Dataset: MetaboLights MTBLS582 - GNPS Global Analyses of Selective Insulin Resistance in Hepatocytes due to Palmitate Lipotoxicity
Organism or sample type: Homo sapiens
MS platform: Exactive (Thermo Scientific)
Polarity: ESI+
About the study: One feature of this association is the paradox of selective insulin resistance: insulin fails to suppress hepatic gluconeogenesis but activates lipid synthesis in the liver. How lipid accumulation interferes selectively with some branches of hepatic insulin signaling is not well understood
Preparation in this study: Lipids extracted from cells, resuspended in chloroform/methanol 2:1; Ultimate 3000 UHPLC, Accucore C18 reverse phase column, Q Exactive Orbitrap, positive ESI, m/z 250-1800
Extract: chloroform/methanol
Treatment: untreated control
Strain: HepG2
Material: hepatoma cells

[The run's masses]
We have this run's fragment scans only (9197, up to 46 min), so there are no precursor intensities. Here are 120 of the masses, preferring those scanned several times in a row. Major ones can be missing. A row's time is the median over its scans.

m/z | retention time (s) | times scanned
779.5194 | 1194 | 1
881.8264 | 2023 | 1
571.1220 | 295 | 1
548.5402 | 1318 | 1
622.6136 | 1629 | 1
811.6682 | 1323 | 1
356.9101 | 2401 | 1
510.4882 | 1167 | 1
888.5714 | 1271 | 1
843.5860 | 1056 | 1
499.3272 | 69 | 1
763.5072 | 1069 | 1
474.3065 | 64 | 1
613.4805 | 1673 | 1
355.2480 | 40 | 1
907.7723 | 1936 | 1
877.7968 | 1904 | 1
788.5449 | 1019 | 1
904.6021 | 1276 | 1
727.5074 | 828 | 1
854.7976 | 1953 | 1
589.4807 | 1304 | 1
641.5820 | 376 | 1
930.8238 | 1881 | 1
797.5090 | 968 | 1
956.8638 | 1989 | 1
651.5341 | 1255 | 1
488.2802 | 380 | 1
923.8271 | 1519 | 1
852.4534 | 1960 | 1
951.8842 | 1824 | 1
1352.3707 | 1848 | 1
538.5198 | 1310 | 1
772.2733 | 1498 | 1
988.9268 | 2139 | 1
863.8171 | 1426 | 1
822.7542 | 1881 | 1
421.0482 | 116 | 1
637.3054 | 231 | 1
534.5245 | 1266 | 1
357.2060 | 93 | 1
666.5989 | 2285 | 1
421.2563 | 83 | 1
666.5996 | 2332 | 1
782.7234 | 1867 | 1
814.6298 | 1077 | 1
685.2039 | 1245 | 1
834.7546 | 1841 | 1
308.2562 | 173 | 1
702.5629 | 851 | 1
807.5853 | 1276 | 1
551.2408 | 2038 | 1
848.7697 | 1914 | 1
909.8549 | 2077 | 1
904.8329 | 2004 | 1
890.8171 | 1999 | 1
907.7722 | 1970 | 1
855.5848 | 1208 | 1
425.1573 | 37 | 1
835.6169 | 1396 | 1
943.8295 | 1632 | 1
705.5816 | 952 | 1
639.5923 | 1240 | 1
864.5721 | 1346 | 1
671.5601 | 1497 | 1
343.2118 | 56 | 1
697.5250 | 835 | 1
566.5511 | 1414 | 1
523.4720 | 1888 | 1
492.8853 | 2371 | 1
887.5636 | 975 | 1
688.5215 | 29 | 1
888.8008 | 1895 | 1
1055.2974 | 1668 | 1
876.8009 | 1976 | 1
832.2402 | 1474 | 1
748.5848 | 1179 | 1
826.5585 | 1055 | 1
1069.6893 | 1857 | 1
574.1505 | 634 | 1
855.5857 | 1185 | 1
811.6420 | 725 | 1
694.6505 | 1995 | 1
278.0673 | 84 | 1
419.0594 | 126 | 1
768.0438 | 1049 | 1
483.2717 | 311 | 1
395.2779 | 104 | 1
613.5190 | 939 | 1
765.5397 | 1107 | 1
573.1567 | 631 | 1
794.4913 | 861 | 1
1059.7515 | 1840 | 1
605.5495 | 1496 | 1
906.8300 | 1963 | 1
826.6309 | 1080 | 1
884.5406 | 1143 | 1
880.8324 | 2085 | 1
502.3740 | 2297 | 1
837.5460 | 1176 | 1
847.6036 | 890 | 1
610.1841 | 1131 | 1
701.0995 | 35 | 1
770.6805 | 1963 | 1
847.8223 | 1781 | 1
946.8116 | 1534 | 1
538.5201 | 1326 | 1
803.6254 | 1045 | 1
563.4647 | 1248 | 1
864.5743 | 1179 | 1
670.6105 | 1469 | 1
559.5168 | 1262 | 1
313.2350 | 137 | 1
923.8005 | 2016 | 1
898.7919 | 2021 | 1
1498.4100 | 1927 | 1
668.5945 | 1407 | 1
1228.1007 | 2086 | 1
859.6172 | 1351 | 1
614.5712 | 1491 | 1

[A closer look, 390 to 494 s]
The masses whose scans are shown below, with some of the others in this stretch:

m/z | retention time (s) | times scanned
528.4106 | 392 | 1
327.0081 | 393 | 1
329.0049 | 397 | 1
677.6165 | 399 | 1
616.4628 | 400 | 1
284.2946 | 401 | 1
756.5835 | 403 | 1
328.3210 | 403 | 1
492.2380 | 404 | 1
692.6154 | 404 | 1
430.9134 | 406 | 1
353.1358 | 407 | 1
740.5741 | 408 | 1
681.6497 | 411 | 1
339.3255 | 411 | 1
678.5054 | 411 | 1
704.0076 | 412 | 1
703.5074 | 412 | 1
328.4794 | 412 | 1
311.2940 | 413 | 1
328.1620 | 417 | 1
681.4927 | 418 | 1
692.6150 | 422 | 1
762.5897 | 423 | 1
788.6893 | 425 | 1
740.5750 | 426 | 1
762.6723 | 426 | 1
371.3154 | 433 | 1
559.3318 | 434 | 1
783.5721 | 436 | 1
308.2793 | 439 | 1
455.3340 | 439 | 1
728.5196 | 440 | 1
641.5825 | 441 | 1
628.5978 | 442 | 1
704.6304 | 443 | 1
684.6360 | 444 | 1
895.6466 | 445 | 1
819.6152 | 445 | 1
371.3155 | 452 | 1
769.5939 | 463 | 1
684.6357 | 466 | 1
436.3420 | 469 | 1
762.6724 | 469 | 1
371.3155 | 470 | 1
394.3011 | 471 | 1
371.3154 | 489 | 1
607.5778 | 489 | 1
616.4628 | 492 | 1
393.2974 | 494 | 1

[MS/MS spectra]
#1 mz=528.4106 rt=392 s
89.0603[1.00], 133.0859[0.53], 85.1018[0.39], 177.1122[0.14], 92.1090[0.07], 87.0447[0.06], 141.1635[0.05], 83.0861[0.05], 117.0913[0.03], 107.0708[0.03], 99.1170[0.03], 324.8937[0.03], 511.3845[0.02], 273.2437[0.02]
Tentatively CCCCCCCCCCOCCOCCOCCOCCOCCOCCOCCOCCO or a related isomer (C26H54O9, [M+NH4]+). Confidence 0.52. Likely class: Organooxygen compounds.
Candidates for C26H54O9 [M+NH4]+, with the chance of each: CCCCCCCCCCOCCOCCOCCOCCOCCOCCOCCOCCO 0.47; CC(C)CCCCCCCOCCOCCOCCOCCOCCOCCOCCOCCO 0.08; CCCCCC(CCC)COCCOCCOCCOCCOCCOCCOCCOCCO 0.04; none of these 0.41
Fragment ions: m/z 177.1122 C8H17O4+; m/z 141.1635 C10H21+; m/z 133.0859 C6H13O3+; m/z 89.0603 C4H9O2+; m/z 87.0447 C4H7O2+; m/z 85.1018 C6H13+; m/z 83.0861 C6H11+

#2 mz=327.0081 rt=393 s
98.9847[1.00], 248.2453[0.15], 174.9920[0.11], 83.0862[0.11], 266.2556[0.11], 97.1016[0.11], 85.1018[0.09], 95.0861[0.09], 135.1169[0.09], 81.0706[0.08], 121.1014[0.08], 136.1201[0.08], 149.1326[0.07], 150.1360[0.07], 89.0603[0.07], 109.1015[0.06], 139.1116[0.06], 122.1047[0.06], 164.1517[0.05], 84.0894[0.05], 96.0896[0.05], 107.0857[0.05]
Ion formula probably C9H19Cl3O4P+.

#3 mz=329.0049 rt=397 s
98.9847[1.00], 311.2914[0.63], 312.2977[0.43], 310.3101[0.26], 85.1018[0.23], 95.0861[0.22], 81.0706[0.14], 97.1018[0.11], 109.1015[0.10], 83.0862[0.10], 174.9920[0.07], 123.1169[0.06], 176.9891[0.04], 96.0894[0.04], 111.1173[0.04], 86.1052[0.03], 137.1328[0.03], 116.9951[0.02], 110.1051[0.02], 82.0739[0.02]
Fragments with one fitting formula: 123.1169 C9H15+, 109.1015 C8H13+, 97.1018 C7H13+, 95.0861 C7H11+, 85.1018 C6H13+, 83.0862 C6H11+, 81.0706 C6H9+.

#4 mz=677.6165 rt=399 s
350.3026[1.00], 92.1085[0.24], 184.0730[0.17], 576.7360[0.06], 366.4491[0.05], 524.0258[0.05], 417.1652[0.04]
Ion formula probably C40H82N2NaO4+.

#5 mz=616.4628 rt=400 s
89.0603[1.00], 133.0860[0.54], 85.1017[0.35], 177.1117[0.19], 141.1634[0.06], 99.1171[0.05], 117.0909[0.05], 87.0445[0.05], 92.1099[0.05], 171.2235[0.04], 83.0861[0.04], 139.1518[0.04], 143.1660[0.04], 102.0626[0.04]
Tentatively CCCCCCCCCCOCCOCCOCCOCCOCCOCCOCCOCCOCCOCCO or a related isomer (C30H62O11, [M+NH4]+). Confidence 0.52. Likely class: Organooxygen compounds.
Candidates for C30H62O11 [M+NH4]+, with the chance of each: CCCCCCCCCCOCCOCCOCCOCCOCCOCCOCCOCCOCCOCCO 0.36; none of these 0.64
Fragment ions: m/z 141.1634 C10H21+; m/z 133.0860 C6H13O3+; m/z 117.0909 C6H13O2+; m/z 99.1171 C7H15+; m/z 89.0603 C4H9O2+; m/z 87.0445 C4H7O2+; m/z 85.1017 C6H13+

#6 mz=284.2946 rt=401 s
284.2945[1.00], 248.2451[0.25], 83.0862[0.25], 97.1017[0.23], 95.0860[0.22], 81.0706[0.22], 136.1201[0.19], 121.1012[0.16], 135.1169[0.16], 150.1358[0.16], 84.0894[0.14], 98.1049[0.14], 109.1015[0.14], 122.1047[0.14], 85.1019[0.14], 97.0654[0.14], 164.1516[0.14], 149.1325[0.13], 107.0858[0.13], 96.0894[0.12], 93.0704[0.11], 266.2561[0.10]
Composition C18H38NO+; not identified further.

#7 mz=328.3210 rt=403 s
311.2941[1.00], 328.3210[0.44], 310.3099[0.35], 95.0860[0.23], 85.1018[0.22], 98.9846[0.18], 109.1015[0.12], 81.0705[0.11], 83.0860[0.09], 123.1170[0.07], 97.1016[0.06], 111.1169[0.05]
Composition C20H42NO2+; not identified further.

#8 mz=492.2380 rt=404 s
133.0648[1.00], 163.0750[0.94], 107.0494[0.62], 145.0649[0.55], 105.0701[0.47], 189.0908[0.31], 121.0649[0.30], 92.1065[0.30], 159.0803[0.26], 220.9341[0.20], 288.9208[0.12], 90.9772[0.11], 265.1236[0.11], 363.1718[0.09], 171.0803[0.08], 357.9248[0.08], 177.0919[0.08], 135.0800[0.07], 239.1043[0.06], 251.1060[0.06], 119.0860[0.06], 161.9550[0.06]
Likely formula C29H30O6 ([M+NH4]+, ion C29H34NO6+). Confidence 0.97.
Candidates for C29H30O6 [M+NH4]+, with the chance of each: c1ccc(OCC2CO2)c(Cc2cccc(Cc3ccccc3OCC3CO3)c2OCC2CO2)c1 0.09; CC(c1ccc(OCC2CO2)cc1)(c1ccc(OCC2CO2)cc1)c1ccc(OCC2CO2)cc1 0.06; c1cc(OCC2CO2)ccc1Cc1ccc(Cc2ccc(OCC3CO3)cc2)c(OCC2CO2)c1 0.04; none of these 0.81
Fragment ions: m/z 265.1236 C18H17O2+; m/z 189.0908 C12H13O2+; m/z 177.0919 C11H13O2+; m/z 171.0803 C12H11O+; m/z 163.0750 C10H11O2+; m/z 159.0803 C11H11O+; m/z 145.0649 C10H9O+; m/z 135.0800 C9H11O+; m/z 133.0648 C9H9O+; m/z 121.0649 C8H9O+; m/z 119.0860 C9H11+; m/z 107.0494 C7H7O+; m/z 105.0701 C8H9+

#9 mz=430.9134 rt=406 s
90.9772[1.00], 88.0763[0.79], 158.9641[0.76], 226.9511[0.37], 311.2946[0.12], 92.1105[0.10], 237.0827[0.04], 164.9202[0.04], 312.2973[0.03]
Reads as salt cluster ion. Confidence 0.84.

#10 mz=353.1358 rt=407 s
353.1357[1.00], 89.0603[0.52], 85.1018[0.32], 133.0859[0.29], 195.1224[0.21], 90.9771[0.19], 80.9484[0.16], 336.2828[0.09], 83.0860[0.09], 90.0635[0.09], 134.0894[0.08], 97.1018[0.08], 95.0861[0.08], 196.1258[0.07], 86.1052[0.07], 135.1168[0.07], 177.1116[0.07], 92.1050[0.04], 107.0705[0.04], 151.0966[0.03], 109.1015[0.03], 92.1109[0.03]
Fragments with one fitting formula: 135.1168 C10H15+, 109.1015 C8H13+, 107.0705 C4H11O3+, 97.1018 C7H13+, 95.0861 C7H11+, 89.0603 C4H9O2+, 85.1018 C6H13+, 83.0860 C6H11+. Commonly read as 89.0603 (polyethylene glycol unit), though other structures fit.

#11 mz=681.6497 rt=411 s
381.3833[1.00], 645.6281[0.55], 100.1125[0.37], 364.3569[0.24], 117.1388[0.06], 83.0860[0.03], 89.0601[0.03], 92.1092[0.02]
Fragments with one fitting formula: 117.1388 C6H17N2+, 100.1125 C6H14N+.

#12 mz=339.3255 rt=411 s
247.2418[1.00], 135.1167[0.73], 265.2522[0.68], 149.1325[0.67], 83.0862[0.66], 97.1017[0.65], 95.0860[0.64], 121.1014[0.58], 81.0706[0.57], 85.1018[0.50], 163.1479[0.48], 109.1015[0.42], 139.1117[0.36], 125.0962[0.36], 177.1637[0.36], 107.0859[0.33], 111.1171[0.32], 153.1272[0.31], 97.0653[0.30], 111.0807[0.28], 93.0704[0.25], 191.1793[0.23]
Composition C22H43O2+; not identified further. Confidence 1.00. Likely class: Fatty Acyls.
Fragment ions: m/z 177.1637 C13H21+; m/z 163.1479 C12H19+; m/z 153.1272 C10H17O+; m/z 149.1325 C11H17+; m/z 139.1117 C9H15O+; m/z 135.1167 C10H15+; m/z 125.0962 C8H13O+; m/z 121.1014 C9H13+; m/z 111.1171 C8H15+; m/z 111.0807 C7H11O+; m/z 109.1015 C8H13+; m/z 107.0859 C8H11+; m/z 97.1017 C7H13+; m/z 97.0653 C6H9O+; m/z 95.0860 C7H11+; m/z 93.0704 C7H9+; m/z 85.1018 C6H13+; m/z 83.0862 C6H11+; m/z 81.0706 C6H9+

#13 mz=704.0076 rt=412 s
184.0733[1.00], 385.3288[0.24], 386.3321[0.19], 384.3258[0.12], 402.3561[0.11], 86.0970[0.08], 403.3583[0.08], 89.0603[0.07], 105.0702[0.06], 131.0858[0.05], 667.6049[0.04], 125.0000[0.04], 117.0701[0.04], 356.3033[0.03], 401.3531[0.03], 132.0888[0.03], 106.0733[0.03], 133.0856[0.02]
Fragments with one fitting formula: 131.0858 C10H11+, 105.0702 C8H9+, 89.0603 C4H9O2+, 86.0970 C5H12N+.

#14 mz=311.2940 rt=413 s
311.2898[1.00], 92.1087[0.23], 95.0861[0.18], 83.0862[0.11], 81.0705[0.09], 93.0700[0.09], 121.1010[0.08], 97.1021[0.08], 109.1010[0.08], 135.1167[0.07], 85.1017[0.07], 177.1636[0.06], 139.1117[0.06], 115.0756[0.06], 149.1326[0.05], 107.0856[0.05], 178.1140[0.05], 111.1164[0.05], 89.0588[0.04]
Fragments with one fitting formula: 115.0756 C6H11O2+, 107.0856 C8H11+, 97.1021 C7H13+, 95.0861 C7H11+, 93.0700 C7H9+, 85.1017 C6H13+, 83.0862 C6H11+, 81.0705 C6H9+.

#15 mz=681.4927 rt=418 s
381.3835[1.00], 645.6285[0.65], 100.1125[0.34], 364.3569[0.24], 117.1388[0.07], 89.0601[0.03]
Fragments with one fitting formula: 117.1388 C6H17N2+, 100.1125 C6H14N+.

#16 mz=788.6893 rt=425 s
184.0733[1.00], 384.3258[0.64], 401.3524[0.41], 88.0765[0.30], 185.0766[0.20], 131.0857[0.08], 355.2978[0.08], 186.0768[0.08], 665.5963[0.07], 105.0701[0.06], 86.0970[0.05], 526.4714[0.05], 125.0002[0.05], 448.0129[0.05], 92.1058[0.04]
Fragments with one fitting formula: 131.0857 C10H11+, 105.0701 C8H9+, 88.0765 C4H10NO+, 86.0970 C5H12N+.

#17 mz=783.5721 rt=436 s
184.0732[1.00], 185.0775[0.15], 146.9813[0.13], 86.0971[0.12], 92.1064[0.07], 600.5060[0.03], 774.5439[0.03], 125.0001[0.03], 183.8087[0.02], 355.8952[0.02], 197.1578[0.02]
Ion formula probably C42H82NNaO8P+. Confidence 0.84. Likely class: Glycerophospholipids. What was isolated is the M+1 isotope of that ion.

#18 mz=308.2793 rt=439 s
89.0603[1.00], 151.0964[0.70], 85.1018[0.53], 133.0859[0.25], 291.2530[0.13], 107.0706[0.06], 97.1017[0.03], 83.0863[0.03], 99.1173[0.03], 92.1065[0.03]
Tentatively 2-[2-(2-decoxyethoxy)ethoxy]ethanol, CCCCCCCCCCOCCOCCOCCO or a related isomer (C16H34O4, [M+NH4]+). Confidence 0.52. Likely class: Organooxygen compounds.
Candidates for C16H34O4 [M+NH4]+, with the chance of each: 2-[2-(2-decoxyethoxy)ethoxy]ethanol, CCCCCCCCCCOCCOCCOCCO 0.44; 2-[2-[2-(8-methylnonoxy)ethoxy]ethoxy]ethanol, CC(C)CCCCCCCOCCOCCOCCO 0.11; none of these 0.45
Fragment ions: m/z 151.0964 C6H15O4+; m/z 107.0706 C4H11O3+; m/z 85.1018 C6H13+

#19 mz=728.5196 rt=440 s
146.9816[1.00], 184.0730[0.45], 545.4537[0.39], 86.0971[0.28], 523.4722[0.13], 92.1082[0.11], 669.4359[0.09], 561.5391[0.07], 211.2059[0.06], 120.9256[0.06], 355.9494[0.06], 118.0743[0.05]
Likely formula C38H76NO8P ([M+Na]+, ion C38H76NNaO8P+). Confidence 0.78. Likely class: Glycerophospholipids.
Fragment ions: m/z 561.5391 C34H74O3P+; m/z 523.4722 C31H64NaO4+; m/z 211.2059 C14H27O+; m/z 146.9816 C2H5NaO4P+; m/z 86.0971 C5H12N+

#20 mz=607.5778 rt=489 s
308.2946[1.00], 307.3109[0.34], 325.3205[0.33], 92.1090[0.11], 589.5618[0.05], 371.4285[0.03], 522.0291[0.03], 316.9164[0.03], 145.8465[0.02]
Ion formula probably C38H75N2O3+. This ion alone may not settle the call.

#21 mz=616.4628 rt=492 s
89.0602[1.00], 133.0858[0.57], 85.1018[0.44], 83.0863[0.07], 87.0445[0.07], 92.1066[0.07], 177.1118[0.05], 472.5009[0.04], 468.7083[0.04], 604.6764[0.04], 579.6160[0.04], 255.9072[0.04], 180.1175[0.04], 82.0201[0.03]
Tentatively CCCCCCCCCCOCCOCCOCCOCCOCCOCCOCCOCCOCCOCCO or a related isomer (C30H62O11, [M+NH4]+). Confidence 0.52. Likely class: Organooxygen compounds.
Candidates for C30H62O11 [M+NH4]+, with the chance of each: CCCCCCCCCCOCCOCCOCCOCCOCCOCCOCCOCCOCCOCCO 0.36; none of these 0.64
Fragment ions: m/z 133.0858 C6H13O3+; m/z 89.0602 C4H9O2+; m/z 87.0445 C4H7O2+; m/z 85.1018 C6H13+; m/z 83.0863 C6H11+

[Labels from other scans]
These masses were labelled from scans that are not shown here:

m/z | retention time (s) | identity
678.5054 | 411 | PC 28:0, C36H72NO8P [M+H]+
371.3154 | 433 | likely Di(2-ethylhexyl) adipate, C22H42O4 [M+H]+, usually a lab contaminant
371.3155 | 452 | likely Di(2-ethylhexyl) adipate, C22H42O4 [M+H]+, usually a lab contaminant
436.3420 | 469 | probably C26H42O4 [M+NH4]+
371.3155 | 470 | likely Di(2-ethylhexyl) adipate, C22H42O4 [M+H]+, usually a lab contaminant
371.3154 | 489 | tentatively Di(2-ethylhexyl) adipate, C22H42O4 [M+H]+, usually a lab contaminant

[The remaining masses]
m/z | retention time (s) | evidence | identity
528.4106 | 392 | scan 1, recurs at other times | tentatively CCCCCCCCCCOCCOCCOCCOCCOCCOCCOCCOCCO or an isomer, C26H54O9 [M+NH4]+, usually a lab contaminant (perhaps background, or a peak's tail)
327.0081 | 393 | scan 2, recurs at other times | tentatively C9H19Cl3O4P+ (perhaps background, or a peak's tail)
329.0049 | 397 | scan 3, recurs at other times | unknown (perhaps background, or a peak's tail)
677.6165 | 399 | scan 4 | tentatively C40H82N2NaO4+
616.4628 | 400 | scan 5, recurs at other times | tentatively CCCCCCCCCCOCCOCCOCCOCCOCCOCCOCCOCCOCCOCCO or an isomer, C30H62O11 [M+NH4]+, usually a lab contaminant (perhaps background, or a peak's tail)
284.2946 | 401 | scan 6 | probably C18H38NO+
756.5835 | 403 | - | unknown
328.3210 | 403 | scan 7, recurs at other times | probably C20H42NO2+ (perhaps background, or a peak's tail)
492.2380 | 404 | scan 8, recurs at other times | probably C29H30O6 [M+NH4]+ (perhaps background, or a peak's tail)
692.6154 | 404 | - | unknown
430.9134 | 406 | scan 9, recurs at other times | probably a salt cluster ion (perhaps background, or a peak's tail)
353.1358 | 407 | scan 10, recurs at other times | unknown (perhaps background, or a peak's tail)
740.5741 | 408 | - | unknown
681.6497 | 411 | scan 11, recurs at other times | unknown (perhaps background, or a peak's tail)
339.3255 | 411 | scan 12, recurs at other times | C22H43O2+ (perhaps background, or a peak's tail)
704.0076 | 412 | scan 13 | unknown
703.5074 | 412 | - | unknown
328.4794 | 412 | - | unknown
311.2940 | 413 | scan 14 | unknown
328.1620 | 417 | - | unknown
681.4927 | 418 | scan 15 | unknown
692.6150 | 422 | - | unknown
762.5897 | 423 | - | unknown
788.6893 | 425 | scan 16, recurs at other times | unknown (perhaps background, or a peak's tail)
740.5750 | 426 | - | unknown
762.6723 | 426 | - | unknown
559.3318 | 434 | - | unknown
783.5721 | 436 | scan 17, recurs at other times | perhaps an isotope peak of C42H82NNaO8P+ (perhaps background, or a peak's tail)
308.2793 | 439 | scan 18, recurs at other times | tentatively 2-[2-(2-decoxyethoxy)ethoxy]ethanol or an isomer, C16H34O4 [M+NH4]+, usually a lab contaminant (perhaps background, or a peak's tail)
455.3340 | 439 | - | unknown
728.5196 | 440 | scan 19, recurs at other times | probably C38H76NO8P [M+Na]+ (perhaps background, or a peak's tail)
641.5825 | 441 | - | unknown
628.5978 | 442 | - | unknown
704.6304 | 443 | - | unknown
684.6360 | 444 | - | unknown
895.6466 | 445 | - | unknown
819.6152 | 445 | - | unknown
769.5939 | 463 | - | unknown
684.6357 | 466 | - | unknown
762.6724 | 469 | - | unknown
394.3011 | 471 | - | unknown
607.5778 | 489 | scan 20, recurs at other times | tentatively C38H75N2O3+ (perhaps background, or a peak's tail)
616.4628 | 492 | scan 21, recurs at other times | tentatively CCCCCCCCCCOCCOCCOCCOCCOCCOCCOCCOCCOCCOCCO or an isomer, C30H62O11 [M+NH4]+, usually a lab contaminant (perhaps background, or a peak's tail)
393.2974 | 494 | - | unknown